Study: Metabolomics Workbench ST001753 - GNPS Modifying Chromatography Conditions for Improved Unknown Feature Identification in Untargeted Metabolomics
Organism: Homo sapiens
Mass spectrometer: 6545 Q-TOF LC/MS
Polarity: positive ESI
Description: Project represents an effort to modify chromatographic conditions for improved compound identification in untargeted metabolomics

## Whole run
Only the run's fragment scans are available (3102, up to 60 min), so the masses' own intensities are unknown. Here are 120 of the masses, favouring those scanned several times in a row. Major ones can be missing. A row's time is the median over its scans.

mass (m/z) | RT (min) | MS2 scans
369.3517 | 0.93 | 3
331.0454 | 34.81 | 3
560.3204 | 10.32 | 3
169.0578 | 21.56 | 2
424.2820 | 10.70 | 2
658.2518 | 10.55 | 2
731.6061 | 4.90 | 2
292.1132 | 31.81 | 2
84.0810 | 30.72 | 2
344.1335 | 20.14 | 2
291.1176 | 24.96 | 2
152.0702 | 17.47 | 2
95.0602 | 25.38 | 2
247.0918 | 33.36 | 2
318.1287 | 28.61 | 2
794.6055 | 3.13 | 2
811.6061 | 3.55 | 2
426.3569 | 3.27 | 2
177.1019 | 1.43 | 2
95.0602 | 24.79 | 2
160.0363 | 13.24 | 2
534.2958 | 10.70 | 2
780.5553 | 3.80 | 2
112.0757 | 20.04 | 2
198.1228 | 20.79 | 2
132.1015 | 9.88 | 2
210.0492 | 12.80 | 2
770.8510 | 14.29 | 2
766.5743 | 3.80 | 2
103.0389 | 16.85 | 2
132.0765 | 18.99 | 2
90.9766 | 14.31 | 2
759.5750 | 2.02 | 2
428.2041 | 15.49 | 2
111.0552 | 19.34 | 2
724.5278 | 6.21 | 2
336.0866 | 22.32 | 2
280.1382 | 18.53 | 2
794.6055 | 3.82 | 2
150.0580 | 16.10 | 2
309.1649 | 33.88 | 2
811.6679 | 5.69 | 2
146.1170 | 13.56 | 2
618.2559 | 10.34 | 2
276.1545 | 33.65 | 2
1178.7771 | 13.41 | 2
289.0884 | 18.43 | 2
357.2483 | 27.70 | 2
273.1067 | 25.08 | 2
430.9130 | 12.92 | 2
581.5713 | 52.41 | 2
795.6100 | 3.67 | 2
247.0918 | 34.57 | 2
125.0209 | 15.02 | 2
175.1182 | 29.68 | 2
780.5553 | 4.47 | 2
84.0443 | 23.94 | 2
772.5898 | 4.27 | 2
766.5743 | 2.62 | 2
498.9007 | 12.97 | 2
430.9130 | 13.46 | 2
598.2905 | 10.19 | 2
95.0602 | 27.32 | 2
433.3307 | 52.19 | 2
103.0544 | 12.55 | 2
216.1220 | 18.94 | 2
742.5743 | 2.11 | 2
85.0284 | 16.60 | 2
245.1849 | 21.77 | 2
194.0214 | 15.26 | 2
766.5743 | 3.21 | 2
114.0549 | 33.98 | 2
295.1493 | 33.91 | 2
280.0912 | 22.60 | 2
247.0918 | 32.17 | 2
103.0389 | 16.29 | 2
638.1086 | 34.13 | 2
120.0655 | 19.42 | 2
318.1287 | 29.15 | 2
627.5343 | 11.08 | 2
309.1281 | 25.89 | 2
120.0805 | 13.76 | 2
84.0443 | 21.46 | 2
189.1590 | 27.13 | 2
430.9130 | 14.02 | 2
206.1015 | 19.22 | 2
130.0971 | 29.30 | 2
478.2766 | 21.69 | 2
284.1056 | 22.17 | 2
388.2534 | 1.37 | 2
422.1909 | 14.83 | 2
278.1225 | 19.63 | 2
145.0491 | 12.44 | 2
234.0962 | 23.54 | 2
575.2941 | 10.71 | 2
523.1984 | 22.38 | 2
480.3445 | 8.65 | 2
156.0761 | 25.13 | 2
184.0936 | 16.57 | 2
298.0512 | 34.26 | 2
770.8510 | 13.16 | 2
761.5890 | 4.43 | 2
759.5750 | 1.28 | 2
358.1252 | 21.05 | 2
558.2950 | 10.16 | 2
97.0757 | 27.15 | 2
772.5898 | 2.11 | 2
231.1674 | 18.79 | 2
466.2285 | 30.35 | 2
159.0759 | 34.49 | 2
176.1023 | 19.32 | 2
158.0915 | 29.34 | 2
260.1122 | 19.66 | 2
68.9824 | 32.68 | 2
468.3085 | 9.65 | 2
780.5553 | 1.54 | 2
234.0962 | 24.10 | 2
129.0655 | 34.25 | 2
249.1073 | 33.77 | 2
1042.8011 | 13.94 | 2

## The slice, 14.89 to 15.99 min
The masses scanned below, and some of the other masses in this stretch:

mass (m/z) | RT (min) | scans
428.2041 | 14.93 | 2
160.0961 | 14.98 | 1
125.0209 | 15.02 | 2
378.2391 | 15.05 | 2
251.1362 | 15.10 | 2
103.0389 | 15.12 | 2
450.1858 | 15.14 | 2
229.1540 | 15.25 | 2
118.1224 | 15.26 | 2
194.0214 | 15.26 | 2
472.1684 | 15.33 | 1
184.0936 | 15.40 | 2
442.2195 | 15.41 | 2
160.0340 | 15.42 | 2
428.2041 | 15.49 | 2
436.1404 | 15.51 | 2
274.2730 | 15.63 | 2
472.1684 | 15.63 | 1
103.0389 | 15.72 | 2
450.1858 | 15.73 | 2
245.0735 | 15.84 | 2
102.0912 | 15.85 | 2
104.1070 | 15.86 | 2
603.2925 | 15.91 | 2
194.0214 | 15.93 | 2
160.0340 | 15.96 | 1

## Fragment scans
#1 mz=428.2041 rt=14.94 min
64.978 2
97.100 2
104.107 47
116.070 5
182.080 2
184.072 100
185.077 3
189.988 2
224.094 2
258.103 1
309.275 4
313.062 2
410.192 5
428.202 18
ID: Lipid LPC 9:1;O2 (C17H34NO9P, [M+H]+); chains and positions are not fixed. Confidence 0.94.
Peak formulas, by exact mass: 104.107 C5H14NO+ | 116.070 C5H10NO2+ | 184.072 C5H15NO4P+ | 410.192 C17H33NO8P+ (H2O lost) | 428.202 C17H35NO9P+ (precursor)

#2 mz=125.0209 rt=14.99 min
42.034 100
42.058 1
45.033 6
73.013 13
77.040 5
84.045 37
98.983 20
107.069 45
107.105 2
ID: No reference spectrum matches. Formula: undetermined. Fragments with one fitting formula: 45.033 C2H5O+.

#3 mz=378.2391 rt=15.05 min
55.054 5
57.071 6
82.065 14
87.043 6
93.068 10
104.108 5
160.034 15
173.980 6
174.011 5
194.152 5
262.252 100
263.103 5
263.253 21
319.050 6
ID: Composition C18H37NO5P+; not identified further.

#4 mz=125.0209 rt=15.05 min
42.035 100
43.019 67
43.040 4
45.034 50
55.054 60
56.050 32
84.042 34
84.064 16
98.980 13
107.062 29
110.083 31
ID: Composition C4H6NaO3+; not identified further. This ion alone may not settle the call. Much of the strong signal is not assigned to this ion.

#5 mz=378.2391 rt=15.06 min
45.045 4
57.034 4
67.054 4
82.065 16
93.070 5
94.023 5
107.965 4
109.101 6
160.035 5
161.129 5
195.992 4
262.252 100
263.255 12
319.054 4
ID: Composition C18H37NO5P+; not identified further.

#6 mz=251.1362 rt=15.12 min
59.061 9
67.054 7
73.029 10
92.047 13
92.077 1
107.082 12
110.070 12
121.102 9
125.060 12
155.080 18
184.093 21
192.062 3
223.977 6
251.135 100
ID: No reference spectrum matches. Formula: undetermined. Precursor loses C3H9N to 192.062. Fragments with one fitting formula: 121.102 C9H13+, 73.029 C3H5O2+, 59.061 C2H7N2+.

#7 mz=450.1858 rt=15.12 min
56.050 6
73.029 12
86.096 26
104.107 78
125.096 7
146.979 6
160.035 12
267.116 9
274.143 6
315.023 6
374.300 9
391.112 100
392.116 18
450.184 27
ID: Probably LPC 9:1;O2, C17H34NO9P, as [M+Na]+. Confidence 0.77.
Peak formulas, by exact mass: 56.050 C3H6N+ | 73.029 C3H5O2+ | 86.096 C5H12N+ | 104.107 C5H14NO+ | 125.096 C8H13O+ | 267.116 C14H20O3P+ | 391.112 C14H25NaO9P+ (C3H9N lost) | 450.184 C17H34NNaO9P+ (precursor)

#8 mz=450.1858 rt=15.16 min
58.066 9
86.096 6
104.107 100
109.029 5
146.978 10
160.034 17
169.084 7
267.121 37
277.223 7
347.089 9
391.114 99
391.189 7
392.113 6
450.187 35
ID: Probably LPC 9:1;O2, C17H34NO9P, as [M+Na]+. Confidence 0.77.
Peak formulas, by exact mass: 58.066 C3H8N+ | 86.096 C5H12N+ | 104.107 C5H14NO+ | 109.029 C6H5O2+ | 169.084 C7H14NaO3+ | 347.089 C12H21NaO8P+ | 391.114 C14H25NaO9P+ (C3H9N lost) | 391.189 C16H33NaO7P+ (CHNO2 lost) | 450.187 C17H34NNaO9P+ (precursor)

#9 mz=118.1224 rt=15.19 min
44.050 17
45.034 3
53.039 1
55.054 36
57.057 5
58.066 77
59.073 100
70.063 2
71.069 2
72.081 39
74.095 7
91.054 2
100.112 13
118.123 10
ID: [M+H]+ of C6H15NO, probably N,N-Diethylethanolamine, CCN(CC)CCO. Confidence 0.79. Likely class: Organonitrogen compounds.
Candidates for C6H15NO [M+H]+, with the chance of each: N,N-Diethylethanolamine, CCN(CC)CCO: 0.79 | other: 0.21
Peak formulas, by exact mass: 44.050 C2H6N+ (C4H10O lost) | 55.054 C4H7+ | 58.066 C3H8N+ (C3H8O lost) | 72.081 C4H10N+ (C2H6O lost) | 74.095 C4H12N+ (C2H4O lost) | 100.112 C6H14N+ (H2O lost) | 118.123 C6H16NO+ (precursor)

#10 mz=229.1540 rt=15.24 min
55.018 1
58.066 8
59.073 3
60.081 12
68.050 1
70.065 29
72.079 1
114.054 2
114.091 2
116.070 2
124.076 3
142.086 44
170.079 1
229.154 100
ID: Tentatively Tmap, CC(C(=O)N1CCCC1C(=O)[O-])[N+](C)(C)C or a related isomer (C11H21N2O3, [M]+). Confidence 0.51. Likely class: Carboxylic acids and derivatives.
Candidates for C11H20N2O3 [M]+, with the chance of each: Tmap, CC(C(=O)N1CCCC1C(=O)[O-])[N+](C)(C)C: 0.45 | other: 0.55
Peak formulas, by exact mass: 58.066 C3H8N+ | 60.081 C3H10N+ | 70.065 C4H8N+ | 114.054 C5H8NO2+ | 114.091 C6H12NO+ | 124.076 C7H10NO+ | 142.086 C7H12NO2+ (C4H9NO lost) | 229.154 C11H21N2O3+ (precursor)

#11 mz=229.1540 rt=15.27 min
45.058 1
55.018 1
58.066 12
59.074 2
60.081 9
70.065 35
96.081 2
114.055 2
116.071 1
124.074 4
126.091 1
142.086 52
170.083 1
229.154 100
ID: Tentatively Tmap, CC(C(=O)N1CCCC1C(=O)[O-])[N+](C)(C)C or a related isomer (C11H21N2O3, [M]+). Confidence 0.51. Likely class: Carboxylic acids and derivatives.
Candidates for C11H20N2O3 [M]+, with the chance of each: Tmap, CC(C(=O)N1CCCC1C(=O)[O-])[N+](C)(C)C: 0.45 | other: 0.55
Peak formulas, by exact mass: 58.066 C3H8N+ | 60.081 C3H10N+ | 70.065 C4H8N+ | 114.055 C5H8NO2+ | 142.086 C7H12NO2+ (C4H9NO lost) | 229.154 C11H21N2O3+ (precursor)

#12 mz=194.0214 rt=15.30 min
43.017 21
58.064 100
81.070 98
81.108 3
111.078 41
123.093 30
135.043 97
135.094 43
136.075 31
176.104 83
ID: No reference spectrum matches. Formula: undetermined. Fragments with one fitting formula: 58.064 C3H8N+, 43.017 C2H3O+.

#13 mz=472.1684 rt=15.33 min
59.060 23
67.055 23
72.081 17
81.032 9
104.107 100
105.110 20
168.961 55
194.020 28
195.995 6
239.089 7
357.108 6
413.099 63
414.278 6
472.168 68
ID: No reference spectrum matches. Formula: undetermined. Precursor loses C3H9N to 413.099. Fragments with one fitting formula: 104.107 C5H14NO+, 72.081 C4H10N+, 67.055 C5H7+, 59.060 C2H7N2+. Possible markers: 104.107 (choline).

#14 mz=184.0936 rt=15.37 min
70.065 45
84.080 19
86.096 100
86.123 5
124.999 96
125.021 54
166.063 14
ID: Tentative composition C7H15NNaO3+. The call may need more than this one scan. Confidence 0.52.
Candidates for C7H16NO3 [M+Na]+, with the chance of each: Carnitine, C[N+](C)(C)CC(O)CC(=O)O: 0.21 | other: 0.79
Peak formulas, by exact mass: 70.065 C4H8N+ | 84.080 C5H10N+ | 86.096 C5H12N+ (C2H3NaO3 lost) | 125.021 C4H6NaO3+ (C3H9N lost)

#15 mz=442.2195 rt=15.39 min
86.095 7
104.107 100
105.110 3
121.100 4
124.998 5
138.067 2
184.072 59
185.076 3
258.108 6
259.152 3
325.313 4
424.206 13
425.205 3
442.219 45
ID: C18H37NO9P+; most likely C18H36NO9P as [M+H]+. No structure assigned. Confidence 0.89. Likely class: Glycerophospholipids.
Peak formulas, by exact mass: 86.095 C5H12N+ | 104.107 C5H14NO+ | 121.100 C9H13+ | 124.998 C2H6O4P+ | 184.072 C5H15NO4P+ | 258.108 C8H21NO6P+ | 424.206 C18H35NO8P+ (H2O lost) | 442.219 C18H37NO9P+ (precursor)

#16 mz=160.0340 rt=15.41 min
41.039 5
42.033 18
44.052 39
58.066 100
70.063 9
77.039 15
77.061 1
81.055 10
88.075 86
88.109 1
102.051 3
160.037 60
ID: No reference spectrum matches. Formula: undetermined.

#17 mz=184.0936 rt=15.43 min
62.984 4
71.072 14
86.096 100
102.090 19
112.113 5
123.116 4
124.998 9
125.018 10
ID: Tentative composition C7H15NNaO3+. The call may need more than this one scan. Confidence 0.54.
Candidates for C7H16NO3 [M+Na]+, with the chance of each: Carnitine, C[N+](C)(C)CC(O)CC(=O)O: 0.21 | other: 0.79
Peak formulas, by exact mass: 86.096 C5H12N+ (C2H3NaO3 lost) | 102.090 C5H12NO+ (C2H3NaO2 lost)

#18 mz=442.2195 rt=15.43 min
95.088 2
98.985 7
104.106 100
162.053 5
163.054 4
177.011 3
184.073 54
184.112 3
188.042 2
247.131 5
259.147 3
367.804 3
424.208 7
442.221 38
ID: C18H37NO9P+; most likely C18H36NO9P as [M+H]+. No structure assigned. Confidence 0.87. Likely class: Glycerophospholipids.
Peak formulas, by exact mass: 98.985 H4O4P+ | 104.106 C5H14NO+ | 184.073 C5H15NO4P+ | 247.131 C15H19O3+ | 424.208 C18H35NO8P+ (H2O lost) | 442.221 C18H37NO9P+ (precursor)

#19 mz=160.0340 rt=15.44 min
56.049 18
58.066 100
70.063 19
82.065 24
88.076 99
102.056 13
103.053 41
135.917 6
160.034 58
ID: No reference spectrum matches. Formula: undetermined.

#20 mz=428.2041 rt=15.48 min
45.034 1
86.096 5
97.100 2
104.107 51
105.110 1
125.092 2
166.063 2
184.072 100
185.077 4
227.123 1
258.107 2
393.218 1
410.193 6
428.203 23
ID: Lipid LPC 9:1;O2 (C17H34NO9P, [M+H]+); chains and positions are not fixed. Confidence 0.95.
Peak formulas, by exact mass: 86.096 C5H12N+ | 104.107 C5H14NO+ | 184.072 C5H15NO4P+ | 410.193 C17H33NO8P+ (H2O lost) | 428.203 C17H35NO9P+ (precursor)

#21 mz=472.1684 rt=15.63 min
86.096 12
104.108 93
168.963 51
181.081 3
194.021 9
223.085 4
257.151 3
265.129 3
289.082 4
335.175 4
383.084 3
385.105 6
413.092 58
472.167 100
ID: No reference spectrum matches. Formula: undetermined. Precursor loses C3H9N to 413.092. Fragments with one fitting formula: 104.108 C5H14NO+, 86.096 C5H12N+. Possible markers: 104.108 (choline).

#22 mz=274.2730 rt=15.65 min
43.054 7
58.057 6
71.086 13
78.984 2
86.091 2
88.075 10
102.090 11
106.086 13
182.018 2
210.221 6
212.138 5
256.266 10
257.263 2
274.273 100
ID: Composition C16H36NO2+; not identified further. Confidence 1.00.
Peak formulas, by exact mass: 43.054 C3H7+ | 71.086 C5H11+ | 88.075 C4H10NO+ | 106.086 C4H12NO2+ | 210.221 C14H28N+ | 274.273 C16H36NO2+ (precursor)

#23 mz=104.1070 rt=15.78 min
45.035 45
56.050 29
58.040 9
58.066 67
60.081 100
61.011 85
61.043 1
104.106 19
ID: [M]+ of C5H14NO, probably Choline, C[N+](C)(C)CCO. Confidence 0.88. Likely class: Organonitrogen compounds.
Candidates for C5H14NO [M]+, with the chance of each: Choline, C[N+](C)(C)CCO: 0.88 | other: 0.12
Peak formulas, by exact mass: 45.035 C2H5O+ (C3H9N lost) | 56.050 C3H6N+ | 58.066 C3H8N+ dimethyliminium | 60.081 C3H10N+ protonated trimethylamine | 104.106 C5H14NO+ (precursor)

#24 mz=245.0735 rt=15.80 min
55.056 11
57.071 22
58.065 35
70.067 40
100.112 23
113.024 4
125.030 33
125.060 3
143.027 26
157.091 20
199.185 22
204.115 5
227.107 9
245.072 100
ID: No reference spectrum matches. Formula: undetermined. Fragments with one fitting formula: 58.065 C3H8N+.

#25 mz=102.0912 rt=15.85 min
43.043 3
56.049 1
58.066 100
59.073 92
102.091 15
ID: [M]+ of C5H12NO, probably Glycine betaine aldehyde, C[N+](C)(C)CC=O. Confidence 0.84.
Candidates for C5H12NO [M]+, with the chance of each: Glycine betaine aldehyde, C[N+](C)(C)CC=O: 0.84 | other: 0.16
Peak formulas, by exact mass: 58.066 C3H8N+ dimethyliminium | 102.091 C5H12NO+ (precursor)

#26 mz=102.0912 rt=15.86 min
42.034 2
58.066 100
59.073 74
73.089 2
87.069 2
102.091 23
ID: Likely Glycine betaine aldehyde, C[N+](C)(C)CC=O or a close isomer (C5H12NO, [M]+). Confidence 0.84.
Candidates for C5H12NO [M]+, with the chance of each: Glycine betaine aldehyde, C[N+](C)(C)CC=O: 0.47 | other: 0.53
Peak formulas, by exact mass: 58.066 C3H8N+ (C2H4O lost) | 102.091 C5H12NO+ (precursor)

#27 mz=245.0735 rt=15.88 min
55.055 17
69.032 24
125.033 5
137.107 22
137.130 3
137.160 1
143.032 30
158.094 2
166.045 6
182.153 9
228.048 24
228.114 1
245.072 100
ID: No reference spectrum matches. Ranked ion formulas (unconfirmed): C7H14N2NaO6+, score 0.14. Precursor loses NH3 to 228.048. Fragments with one fitting formula: 55.055 C4H7+.

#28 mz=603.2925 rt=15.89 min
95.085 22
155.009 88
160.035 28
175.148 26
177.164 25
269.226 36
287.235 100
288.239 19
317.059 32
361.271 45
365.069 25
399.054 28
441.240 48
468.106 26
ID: Tentatively the lipid LPI 20:4 (C29H49O12P, [M+H-H2O]+). Confidence 0.58.
Peak formulas, by exact mass: 95.085 C7H11+ | 155.009 C3H8O5P+ | 175.148 C13H19+ | 177.164 C13H21+ | 269.226 C20H29+ | 287.235 C20H31O+ | 361.271 C23H37O3+ | 441.240 C23H38O6P+

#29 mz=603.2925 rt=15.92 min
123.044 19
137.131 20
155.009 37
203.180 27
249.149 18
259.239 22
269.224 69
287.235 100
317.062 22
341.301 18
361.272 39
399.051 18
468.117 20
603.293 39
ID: Tentatively the lipid LPI 20:4 (C29H49O12P, [M+H-H2O]+). Confidence 0.58.
Peak formulas, by exact mass: 123.044 C7H7O2+ | 137.131 C10H17+ | 155.009 C3H8O5P+ | 203.180 C15H23+ | 249.149 C15H21O3+ | 287.235 C20H31O+ | 361.272 C23H37O3+ | 603.293 C29H48O11P+ (precursor)

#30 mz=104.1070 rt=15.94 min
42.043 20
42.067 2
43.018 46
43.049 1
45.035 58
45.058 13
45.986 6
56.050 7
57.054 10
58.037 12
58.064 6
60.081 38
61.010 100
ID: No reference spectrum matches. Formula: undetermined. Precursor loses C3H9N to 45.035. Fragments with one fitting formula: 60.081 C3H10N+, 58.064 C3H8N+, 45.035 C2H5O+.

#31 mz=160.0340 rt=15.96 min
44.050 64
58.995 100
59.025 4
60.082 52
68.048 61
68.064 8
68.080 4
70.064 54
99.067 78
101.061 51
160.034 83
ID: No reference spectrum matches. Formula: undetermined.

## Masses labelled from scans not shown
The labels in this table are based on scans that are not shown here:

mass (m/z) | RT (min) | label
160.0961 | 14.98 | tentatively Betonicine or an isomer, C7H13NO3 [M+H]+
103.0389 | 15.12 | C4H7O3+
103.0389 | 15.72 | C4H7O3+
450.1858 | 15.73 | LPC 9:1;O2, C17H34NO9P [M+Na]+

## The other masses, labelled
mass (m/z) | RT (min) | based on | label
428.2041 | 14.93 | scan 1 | LPC 9:1;O2, C17H34NO9P [M+H]+
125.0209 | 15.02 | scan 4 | probably C4H6NaO3+ (the spectrum may be mixed)
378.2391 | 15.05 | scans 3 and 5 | probably C18H37NO5P+
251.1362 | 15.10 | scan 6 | unknown
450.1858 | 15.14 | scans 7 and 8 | likely LPC 9:1;O2, C17H34NO9P [M+Na]+
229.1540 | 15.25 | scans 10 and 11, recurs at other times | tentatively Tmap or an isomer, C11H21N2O3 [M]+ (perhaps background, or a peak's tail)
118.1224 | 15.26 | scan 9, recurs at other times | likely N,N-Diethylethanolamine, C6H15NO [M+H]+, usually a lab contaminant (perhaps background, or a peak's tail)
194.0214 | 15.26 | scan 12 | unknown
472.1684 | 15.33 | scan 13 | unknown
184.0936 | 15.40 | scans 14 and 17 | tentatively C7H15NNaO3+
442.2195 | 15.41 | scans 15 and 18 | probably C18H36NO9P [M+H]+
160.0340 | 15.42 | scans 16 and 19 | unknown
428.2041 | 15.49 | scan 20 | LPC 9:1;O2, C17H34NO9P [M+H]+
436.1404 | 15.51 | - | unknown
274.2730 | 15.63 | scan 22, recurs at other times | C16H36NO2+ (perhaps background, or a peak's tail)
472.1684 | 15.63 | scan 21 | unknown
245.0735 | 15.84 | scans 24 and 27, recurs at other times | unknown (perhaps background, or a peak's tail)
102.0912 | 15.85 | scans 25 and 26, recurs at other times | likely Glycine betaine aldehyde, C5H12NO [M]+ (perhaps background, or a peak's tail)
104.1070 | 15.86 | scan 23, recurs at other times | likely Choline, C5H14NO [M]+ (perhaps background, or a peak's tail)
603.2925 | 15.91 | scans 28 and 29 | tentatively LPI 20:4, C29H49O12P [M+H-H2O]+
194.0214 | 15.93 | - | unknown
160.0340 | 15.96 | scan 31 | unknown